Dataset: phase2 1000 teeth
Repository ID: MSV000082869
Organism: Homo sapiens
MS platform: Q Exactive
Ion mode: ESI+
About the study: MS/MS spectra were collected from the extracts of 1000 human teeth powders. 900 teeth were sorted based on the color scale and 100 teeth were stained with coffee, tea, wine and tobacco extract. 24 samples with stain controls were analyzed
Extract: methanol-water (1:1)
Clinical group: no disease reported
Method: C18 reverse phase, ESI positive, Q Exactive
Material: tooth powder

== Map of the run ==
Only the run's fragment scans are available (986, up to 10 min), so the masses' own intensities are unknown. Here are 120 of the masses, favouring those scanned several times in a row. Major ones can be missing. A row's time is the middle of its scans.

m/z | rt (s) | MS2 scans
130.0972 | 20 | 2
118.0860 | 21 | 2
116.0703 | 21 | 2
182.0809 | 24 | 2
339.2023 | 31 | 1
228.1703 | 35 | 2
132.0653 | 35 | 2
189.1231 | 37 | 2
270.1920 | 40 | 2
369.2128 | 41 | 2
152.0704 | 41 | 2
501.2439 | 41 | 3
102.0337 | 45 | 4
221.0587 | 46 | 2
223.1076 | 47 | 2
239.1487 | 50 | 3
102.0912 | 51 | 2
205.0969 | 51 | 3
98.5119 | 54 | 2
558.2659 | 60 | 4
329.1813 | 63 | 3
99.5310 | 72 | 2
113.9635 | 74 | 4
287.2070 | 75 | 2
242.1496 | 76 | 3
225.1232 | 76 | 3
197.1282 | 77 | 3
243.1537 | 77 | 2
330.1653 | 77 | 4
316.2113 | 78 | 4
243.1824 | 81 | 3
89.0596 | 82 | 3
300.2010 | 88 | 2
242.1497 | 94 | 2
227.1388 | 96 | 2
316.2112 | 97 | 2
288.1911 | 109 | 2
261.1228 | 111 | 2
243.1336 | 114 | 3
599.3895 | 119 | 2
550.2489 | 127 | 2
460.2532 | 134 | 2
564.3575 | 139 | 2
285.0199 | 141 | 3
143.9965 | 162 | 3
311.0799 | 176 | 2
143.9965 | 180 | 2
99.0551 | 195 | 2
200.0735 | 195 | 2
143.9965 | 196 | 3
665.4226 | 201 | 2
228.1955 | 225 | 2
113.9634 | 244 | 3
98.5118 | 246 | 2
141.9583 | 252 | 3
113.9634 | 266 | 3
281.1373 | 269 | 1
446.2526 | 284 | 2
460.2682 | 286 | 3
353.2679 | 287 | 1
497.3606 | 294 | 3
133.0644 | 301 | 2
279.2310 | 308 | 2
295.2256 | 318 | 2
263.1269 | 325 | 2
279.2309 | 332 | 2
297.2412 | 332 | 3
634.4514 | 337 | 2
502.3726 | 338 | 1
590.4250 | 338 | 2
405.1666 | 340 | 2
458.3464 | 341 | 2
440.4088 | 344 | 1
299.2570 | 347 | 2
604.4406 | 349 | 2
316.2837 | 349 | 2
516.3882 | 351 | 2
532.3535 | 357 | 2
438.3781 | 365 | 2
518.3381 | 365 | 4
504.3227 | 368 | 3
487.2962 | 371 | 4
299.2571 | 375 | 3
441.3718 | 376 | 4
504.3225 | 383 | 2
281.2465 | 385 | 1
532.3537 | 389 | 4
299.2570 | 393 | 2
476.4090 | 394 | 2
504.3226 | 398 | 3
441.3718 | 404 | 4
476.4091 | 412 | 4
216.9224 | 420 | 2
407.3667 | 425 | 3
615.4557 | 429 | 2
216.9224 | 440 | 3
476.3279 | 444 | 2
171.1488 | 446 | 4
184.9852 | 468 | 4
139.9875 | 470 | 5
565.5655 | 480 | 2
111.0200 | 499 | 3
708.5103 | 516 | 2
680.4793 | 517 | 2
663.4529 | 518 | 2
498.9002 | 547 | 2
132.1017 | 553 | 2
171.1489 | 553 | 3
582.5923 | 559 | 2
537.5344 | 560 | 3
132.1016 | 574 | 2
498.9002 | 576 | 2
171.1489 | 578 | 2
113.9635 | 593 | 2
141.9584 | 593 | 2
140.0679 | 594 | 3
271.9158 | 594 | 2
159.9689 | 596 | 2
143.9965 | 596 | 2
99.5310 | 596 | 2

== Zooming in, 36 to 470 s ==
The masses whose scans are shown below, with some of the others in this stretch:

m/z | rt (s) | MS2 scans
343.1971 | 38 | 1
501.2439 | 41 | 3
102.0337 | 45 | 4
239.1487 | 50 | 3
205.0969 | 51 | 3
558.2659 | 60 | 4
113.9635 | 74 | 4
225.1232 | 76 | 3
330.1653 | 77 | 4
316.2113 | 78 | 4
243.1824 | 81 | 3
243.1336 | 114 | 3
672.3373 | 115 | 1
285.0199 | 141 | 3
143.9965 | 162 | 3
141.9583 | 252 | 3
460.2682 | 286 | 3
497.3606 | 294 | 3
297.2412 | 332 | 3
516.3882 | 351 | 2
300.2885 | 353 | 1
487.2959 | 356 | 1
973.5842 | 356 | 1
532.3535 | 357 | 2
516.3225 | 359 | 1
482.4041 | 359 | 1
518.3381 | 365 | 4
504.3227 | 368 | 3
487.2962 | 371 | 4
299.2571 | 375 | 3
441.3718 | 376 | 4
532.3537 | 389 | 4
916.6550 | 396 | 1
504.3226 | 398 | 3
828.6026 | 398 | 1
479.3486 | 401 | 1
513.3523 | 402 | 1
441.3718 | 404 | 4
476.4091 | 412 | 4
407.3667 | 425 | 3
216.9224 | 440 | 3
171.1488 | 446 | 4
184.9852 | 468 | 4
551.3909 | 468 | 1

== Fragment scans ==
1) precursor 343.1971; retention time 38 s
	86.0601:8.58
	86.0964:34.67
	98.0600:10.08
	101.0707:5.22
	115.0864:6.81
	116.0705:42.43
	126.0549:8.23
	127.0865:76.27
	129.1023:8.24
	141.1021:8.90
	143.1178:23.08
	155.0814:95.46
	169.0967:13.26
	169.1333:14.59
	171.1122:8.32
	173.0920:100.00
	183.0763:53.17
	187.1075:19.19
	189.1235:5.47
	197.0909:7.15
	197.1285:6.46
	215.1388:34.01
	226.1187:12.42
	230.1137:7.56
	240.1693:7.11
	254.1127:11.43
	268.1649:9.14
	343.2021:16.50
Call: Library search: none. Formula candidates: C15H27N4O5+ 0.80. The first would be C15H26N4O5 as [M+H]+. Under C15H27N4O5+: fragments: 268.1649 C13H22N3O3+, 254.1127 C11H16N3O4+, 240.1693 C12H22N3O2+, 230.1137 C9H16N3O4+, 226.1187 C10H16N3O3+, 215.1388 C10H19N2O3+, 197.1285 C10H17N2O2+, 197.0909 C9H13N2O3+, 189.1235 C8H17N2O3+, 187.1075 C8H15N2O3+, 183.0763 C8H11N2O3+, 173.0920 C7H13N2O3+, 171.1122 C8H15N2O2+, 169.1333 C9H17N2O+, 169.0967 C8H13N2O2+, 155.0814 C7H11N2O2+, 143.1178 C7H15N2O+, 141.1021 C7H13N2O+, 129.1023 C6H13N2O+, 127.0865 C6H11N2O+, 126.0549 C6H8NO2+, 116.0705 C5H10NO2+, 115.0864 C5H11N2O+, 101.0707 C4H9N2O+, 98.0600 C5H8NO+, 86.0964 C5H12N+, 86.0601 C4H8NO+.

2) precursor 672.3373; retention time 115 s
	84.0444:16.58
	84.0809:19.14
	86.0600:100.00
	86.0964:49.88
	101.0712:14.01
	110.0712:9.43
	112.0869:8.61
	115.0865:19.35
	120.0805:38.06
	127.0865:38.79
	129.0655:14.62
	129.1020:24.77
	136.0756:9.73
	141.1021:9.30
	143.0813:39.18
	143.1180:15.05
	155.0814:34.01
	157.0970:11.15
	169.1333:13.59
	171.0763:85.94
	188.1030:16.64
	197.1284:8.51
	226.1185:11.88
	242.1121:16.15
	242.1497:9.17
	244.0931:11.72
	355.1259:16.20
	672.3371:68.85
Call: Ion formula probably C37H46N5O7+. (p = 0.56).
Annotated peaks: 84.0444 C4H6NO+ | 84.0809 C5H10N+ | 86.0600 C4H8NO+ | 86.0964 C5H12N+ | 101.0712 C4H9N2O+ | 110.0712 C5H8N3+ | 112.0869 C5H10N3+ | 115.0865 C5H11N2O+ | 120.0805 C8H10N+ | 127.0865 C6H11N2O+ | 129.0655 C5H9N2O2+ | 129.1020 C6H13N2O+ | 136.0756 C8H10NO+ | 141.1021 C7H13N2O+ | 143.0813 C6H11N2O2+ | 143.1180 C7H15N2O+ | 155.0814 C7H11N2O2+ | 157.0970 C7H13N2O2+ | 169.1333 C9H17N2O+ | 171.0763 C7H11N2O3+ | 188.1030 C7H14N3O3+ | 197.1284 C10H17N2O2+ | 226.1185 C10H16N3O3+ | 242.1121 C10H16N3O4+ | 242.1497 C11H20N3O3+ | 244.0931 C9H14N3O5+ | 355.1259 C14H19N4O7+ | 672.3371 C37H46N5O7+ (precursor)

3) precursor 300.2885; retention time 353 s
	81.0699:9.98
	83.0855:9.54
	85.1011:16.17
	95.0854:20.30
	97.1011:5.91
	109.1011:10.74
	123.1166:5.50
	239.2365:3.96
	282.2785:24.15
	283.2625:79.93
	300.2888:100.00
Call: [M+H]+ of C18H37NO2; probably Palmitoylethanolamide, CCCCCCCCCCCCCCCC(=O)NCCO or a near isomer. (p = 0.76). Class: Organonitrogen compounds.
Annotated peaks: 81.0699 C6H9+ | 83.0855 C6H11+ | 85.1011 C6H13+ | 95.0854 C7H11+ | 97.1011 C7H13+ | 109.1011 C8H13+ | 123.1166 C9H15+ | 239.2365 C16H31O+ | 282.2785 C18H36NO+ | 283.2625 C18H35O2+ | 300.2888 C18H38NO2+ (precursor)

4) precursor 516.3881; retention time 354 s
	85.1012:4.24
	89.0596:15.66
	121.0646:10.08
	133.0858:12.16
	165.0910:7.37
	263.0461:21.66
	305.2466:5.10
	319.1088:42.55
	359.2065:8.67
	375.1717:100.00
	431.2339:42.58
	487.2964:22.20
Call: Likely formula C28H50O7 ([M+NH4]+, ion C28H54NO7+). Some main peaks are unassigned, so the spectrum may be mixed.

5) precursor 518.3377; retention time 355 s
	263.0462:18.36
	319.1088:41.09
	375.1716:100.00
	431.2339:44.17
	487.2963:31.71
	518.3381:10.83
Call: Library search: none. Formula candidates: C30H49NO4P+ 0.35. Losses from the precursor: CH5N to 487.2963.

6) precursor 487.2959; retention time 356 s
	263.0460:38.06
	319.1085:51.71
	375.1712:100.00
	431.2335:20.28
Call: [M+H]+ of C29H43O4P; best candidate, uncertain: CC(C)(C)c1cc2c(c(C(C)(C)C)c1)OP(=O)(O)Oc1c(cc(C(C)(C)C)cc1C(C)(C)C)C2. (p = 0.54). Class: Organic phosphoric acids and derivatives.
Possible structures for C29H43O4P [M+H]+ (probability): CC(C)(C)c1cc2c(c(C(C)(C)C)c1)OP(=O)(O)Oc1c(cc(C(C)(C)C)cc1C(C)(C)C)C2, p=0.54 | CC(C)(C)c1ccc2c(C(C)(C)C)c1Cc1c(C(C)(C)C)ccc(c1C(C)(C)C)OP(=O)(O)O2, p=0.04 | COP1(=O)Oc2c(cc(C(C)(C)C)cc2C(C)(C)C)-c2cc(C(C)(C)C)cc(C(C)(C)C)c2O1, p=0.04 | CC(C)(C)c1cc2c(c(C(C)(C)C)c1)Cc1c(cc(C(C)(C)C)cc1C(C)(C)C)OP(=O)(O)O2, p=0.04 | not listed, p=0.34
Annotated peaks: 263.0460 C13H12O4P+ | 319.1085 C17H20O4P+ | 375.1712 C21H28O4P+ | 431.2335 C25H36O4P+

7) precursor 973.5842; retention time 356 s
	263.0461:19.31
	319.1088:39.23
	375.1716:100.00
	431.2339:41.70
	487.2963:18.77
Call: Comes out with scan 6, and together they fit one molecule, C29H43O4P, as [M+H]+ there and [2M+H]+ here. That would make the ion C58H87O8P2+.
Annotated peaks: 263.0461 C13H12O4P+ | 319.1088 C17H20O4P+ | 375.1716 C21H28O4P+

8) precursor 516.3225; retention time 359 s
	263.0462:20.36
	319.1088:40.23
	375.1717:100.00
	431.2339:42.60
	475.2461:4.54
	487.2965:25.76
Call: Ion formula probably C32H42N3O3+. A better scan would help confirm this. (p = 0.64).
Annotated peaks: 319.1088 C19H15N2O3+ | 375.1717 C23H23N2O3+ | 431.2339 C27H31N2O3+ | 487.2965 C31H39N2O3+

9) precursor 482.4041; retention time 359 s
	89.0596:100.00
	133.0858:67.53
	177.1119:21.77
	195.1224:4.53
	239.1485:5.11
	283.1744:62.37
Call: Likely formula C25H52O7 ([M+NH4]+, ion C25H56NO7+). (p = 0.89). Class: Organooxygen compounds.
Possible structures for C25H52O7 [M+NH4]+ (probability): CCCCCCCCCCCCCOCCOCCOCCOCCOCCOCCO, p=0.27 | CCCCCCCCCCCC(C)OCCOCCOCCOCCOCCOCCO (in silico), p=0.08 | not listed, p=0.65
Annotated peaks: 195.1224 C8H19O5+ | 239.1485 C10H23O6+ | 283.1744 C12H27O7+

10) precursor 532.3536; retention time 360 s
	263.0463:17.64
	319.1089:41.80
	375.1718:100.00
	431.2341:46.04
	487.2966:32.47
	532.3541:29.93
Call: Ion formula probably C24H54NO9S+. A better scan would help confirm this.

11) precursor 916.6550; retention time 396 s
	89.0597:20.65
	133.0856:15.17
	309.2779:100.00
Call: [M+NH4]+ of C46H90O16; probably CCCCCCCCC=CCCCCCCCC(=O)OCCOCCOCCOCCOCCOCCOCCOCCOCCOCCOCCOCCOCCOCCO or a near isomer. (p = 0.75).
Annotated peaks: 89.0597 C4H9O2+ | 133.0856 C6H13O3+ | 309.2779 C20H37O2+

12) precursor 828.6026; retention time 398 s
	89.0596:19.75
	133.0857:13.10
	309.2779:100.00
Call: Tentatively CCCCCCCCC=CCCCCCCCC(=O)OCCOCCOCCOCCOCCOCCOCCOCCOCCOCCOCCOCCO or a related isomer (C42H82O14, [M+NH4]+). (p = 0.68).
Annotated peaks: 89.0596 C4H9O2+ | 133.0857 C6H13O3+ | 309.2779 C20H37O2+

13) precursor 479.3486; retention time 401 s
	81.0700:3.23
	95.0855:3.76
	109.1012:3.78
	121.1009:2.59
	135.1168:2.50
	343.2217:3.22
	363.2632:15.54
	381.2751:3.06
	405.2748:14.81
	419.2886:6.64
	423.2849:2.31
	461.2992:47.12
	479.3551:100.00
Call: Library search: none. Formula: undetermined. Small ions: 135.1168 C10H15+, 121.1009 C9H13+, 109.1012 C8H13+, 95.0855 C7H11+, 81.0700 C6H9+.

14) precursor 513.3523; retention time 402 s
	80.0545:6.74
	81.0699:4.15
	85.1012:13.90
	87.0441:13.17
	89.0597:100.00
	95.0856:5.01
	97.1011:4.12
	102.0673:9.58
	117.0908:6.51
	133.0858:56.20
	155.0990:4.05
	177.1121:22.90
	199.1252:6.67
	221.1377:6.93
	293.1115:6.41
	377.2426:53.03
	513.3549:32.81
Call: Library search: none. Formula: undetermined. Small ions: 133.0858 C6H13O3+, 117.0908 C6H13O2+, 95.0856 C7H11+, 89.0597 C4H9O2+, 87.0441 C4H7O2+, 85.1012 C6H13+.

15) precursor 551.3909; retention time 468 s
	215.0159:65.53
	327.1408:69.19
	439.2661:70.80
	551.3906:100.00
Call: Likely formula C30H56O7 ([M+Na]+, ion C30H56NaO7+). (p = 0.83).
Possible structures for C30H56O7 [M+Na]+ (probability): tris(2-ethylhexyl) 2-hydroxypropane-1,2,3-tricarboxylate, CCCCC(CC)COC(=O)CC(O)(CC(=O)OCC(CC)CCCC)C(=O)OCC(CC)CCCC, p=0.10 | trioctan-3-yl 2-hydroxypropane-1,2,3-tricarboxylate, CCCCCC(CC)OC(=O)CC(O)(CC(=O)OC(CC)CCCCC)C(=O)OC(CC)CCCCC, p=0.07 | CC(C)(C)CC(C)(C)OC(=O)CC(O)(CC(=O)OC(C)(C)CC(C)(C)C)C(=O)OC(C)(C)CC(C)(C)C, p=0.06 | trioctan-4-yl 2-hydroxypropane-1,2,3-tricarboxylate, CCCCC(CCC)OC(=O)CC(O)(CC(=O)OC(CCC)CCCC)C(=O)OC(CCC)CCCC, p=0.05 | trioctan-2-yl 2-hydroxypropane-1,2,3-tricarboxylate, CCCCCCC(C)OC(=O)CC(O)(CC(=O)OC(C)CCCCCC)C(=O)OC(C)CCCCCC, p=0.04 | not listed, p=0.68
Annotated peaks: 215.0159 C6H8NaO7+ | 327.1408 C14H24NaO7+ | 439.2661 C22H40NaO7+ | 551.3906 C30H56NaO7+ (precursor)

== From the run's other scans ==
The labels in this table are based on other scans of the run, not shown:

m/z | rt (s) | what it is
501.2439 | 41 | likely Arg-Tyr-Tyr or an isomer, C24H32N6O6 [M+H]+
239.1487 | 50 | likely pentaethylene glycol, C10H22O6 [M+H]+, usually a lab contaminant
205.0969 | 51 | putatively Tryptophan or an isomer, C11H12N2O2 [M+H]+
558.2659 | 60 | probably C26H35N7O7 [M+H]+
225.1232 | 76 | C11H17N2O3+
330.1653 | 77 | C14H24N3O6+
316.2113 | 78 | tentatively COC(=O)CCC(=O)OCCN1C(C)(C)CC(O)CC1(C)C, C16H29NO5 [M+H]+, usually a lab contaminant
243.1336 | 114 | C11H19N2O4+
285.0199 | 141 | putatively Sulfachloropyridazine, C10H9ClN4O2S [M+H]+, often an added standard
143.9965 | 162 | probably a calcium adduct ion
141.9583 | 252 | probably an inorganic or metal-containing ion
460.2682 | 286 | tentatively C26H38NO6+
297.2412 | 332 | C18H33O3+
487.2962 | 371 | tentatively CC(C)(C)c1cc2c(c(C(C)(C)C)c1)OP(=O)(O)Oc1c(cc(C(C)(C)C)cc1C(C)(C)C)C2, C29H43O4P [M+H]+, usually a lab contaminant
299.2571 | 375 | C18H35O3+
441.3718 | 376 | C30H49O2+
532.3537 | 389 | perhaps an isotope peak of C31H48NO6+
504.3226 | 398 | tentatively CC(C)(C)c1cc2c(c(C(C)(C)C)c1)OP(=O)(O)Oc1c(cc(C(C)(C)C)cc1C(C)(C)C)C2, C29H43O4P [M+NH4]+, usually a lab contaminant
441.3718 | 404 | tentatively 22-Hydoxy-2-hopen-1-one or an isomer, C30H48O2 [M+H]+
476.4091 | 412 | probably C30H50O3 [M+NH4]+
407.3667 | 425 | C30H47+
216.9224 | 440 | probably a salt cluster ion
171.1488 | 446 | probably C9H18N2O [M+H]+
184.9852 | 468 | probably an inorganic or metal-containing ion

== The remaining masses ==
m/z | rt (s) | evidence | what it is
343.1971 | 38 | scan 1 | no label
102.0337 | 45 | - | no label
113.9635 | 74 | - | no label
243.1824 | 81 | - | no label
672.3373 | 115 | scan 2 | tentatively C37H46N5O7+
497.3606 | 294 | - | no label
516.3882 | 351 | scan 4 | probably C28H50O7 [M+NH4]+ (the spectrum may be mixed), in a PEG-type series, so probably a contaminant
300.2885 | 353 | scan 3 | likely Palmitoylethanolamide or an isomer, C18H37NO2 [M+H]+
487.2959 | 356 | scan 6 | tentatively CC(C)(C)c1cc2c(c(C(C)(C)C)c1)OP(=O)(O)Oc1c(cc(C(C)(C)C)cc1C(C)(C)C)C2, C29H43O4P [M+H]+, usually a lab contaminant
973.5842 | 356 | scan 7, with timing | probably [2M+H]+ of the molecule that gives 487.2959 (C29H43O4P), usually a lab contaminant
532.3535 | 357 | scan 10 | tentatively C24H54NO9S+
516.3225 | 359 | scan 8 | tentatively C32H42N3O3+
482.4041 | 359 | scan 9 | probably C25H52O7 [M+NH4]+, in a PEG-type series, so probably a contaminant
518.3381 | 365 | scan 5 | no label
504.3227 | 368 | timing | probably [M+NH4]+ of the molecule that gives 487.2962 (C29H43O4P), usually a lab contaminant
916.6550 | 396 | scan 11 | likely CCCCCCCCC=CCCCCCCCC(=O)OCCOCCOCCOCCOCCOCCOCCOCCOCCOCCOCCOCCOCCOCCO or an isomer, C46H90O16 [M+NH4]+, usually a lab contaminant
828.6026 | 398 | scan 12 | tentatively CCCCCCCCC=CCCCCCCCC(=O)OCCOCCOCCOCCOCCOCCOCCOCCOCCOCCOCCOCCO or an isomer, C42H82O14 [M+NH4]+, usually a lab contaminant
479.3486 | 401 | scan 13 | no label
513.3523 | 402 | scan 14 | no label
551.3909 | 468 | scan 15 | probably C30H56O7 [M+Na]+

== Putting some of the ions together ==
- At 356 s, 2 masses probably come from one molecule, tentatively CC(C)(C)c1cc2c(c(C(C)(C)C)c1)OP(=O)(O)Oc1c(cc(C(C)(C)C)cc1C(C)(C)C)C2 (C29H43O4P), usually a lab contaminant: 487.2959 [M+H]+ and 973.5842 [2M+H]+.
- At 371 s, 2 masses probably come from one molecule, tentatively CC(C)(C)c1cc2c(c(C(C)(C)C)c1)OP(=O)(O)Oc1c(cc(C(C)(C)C)cc1C(C)(C)C)C2 (C29H43O4P), usually a lab contaminant: 487.2962 [M+H]+ and 504.3227 [M+NH4]+.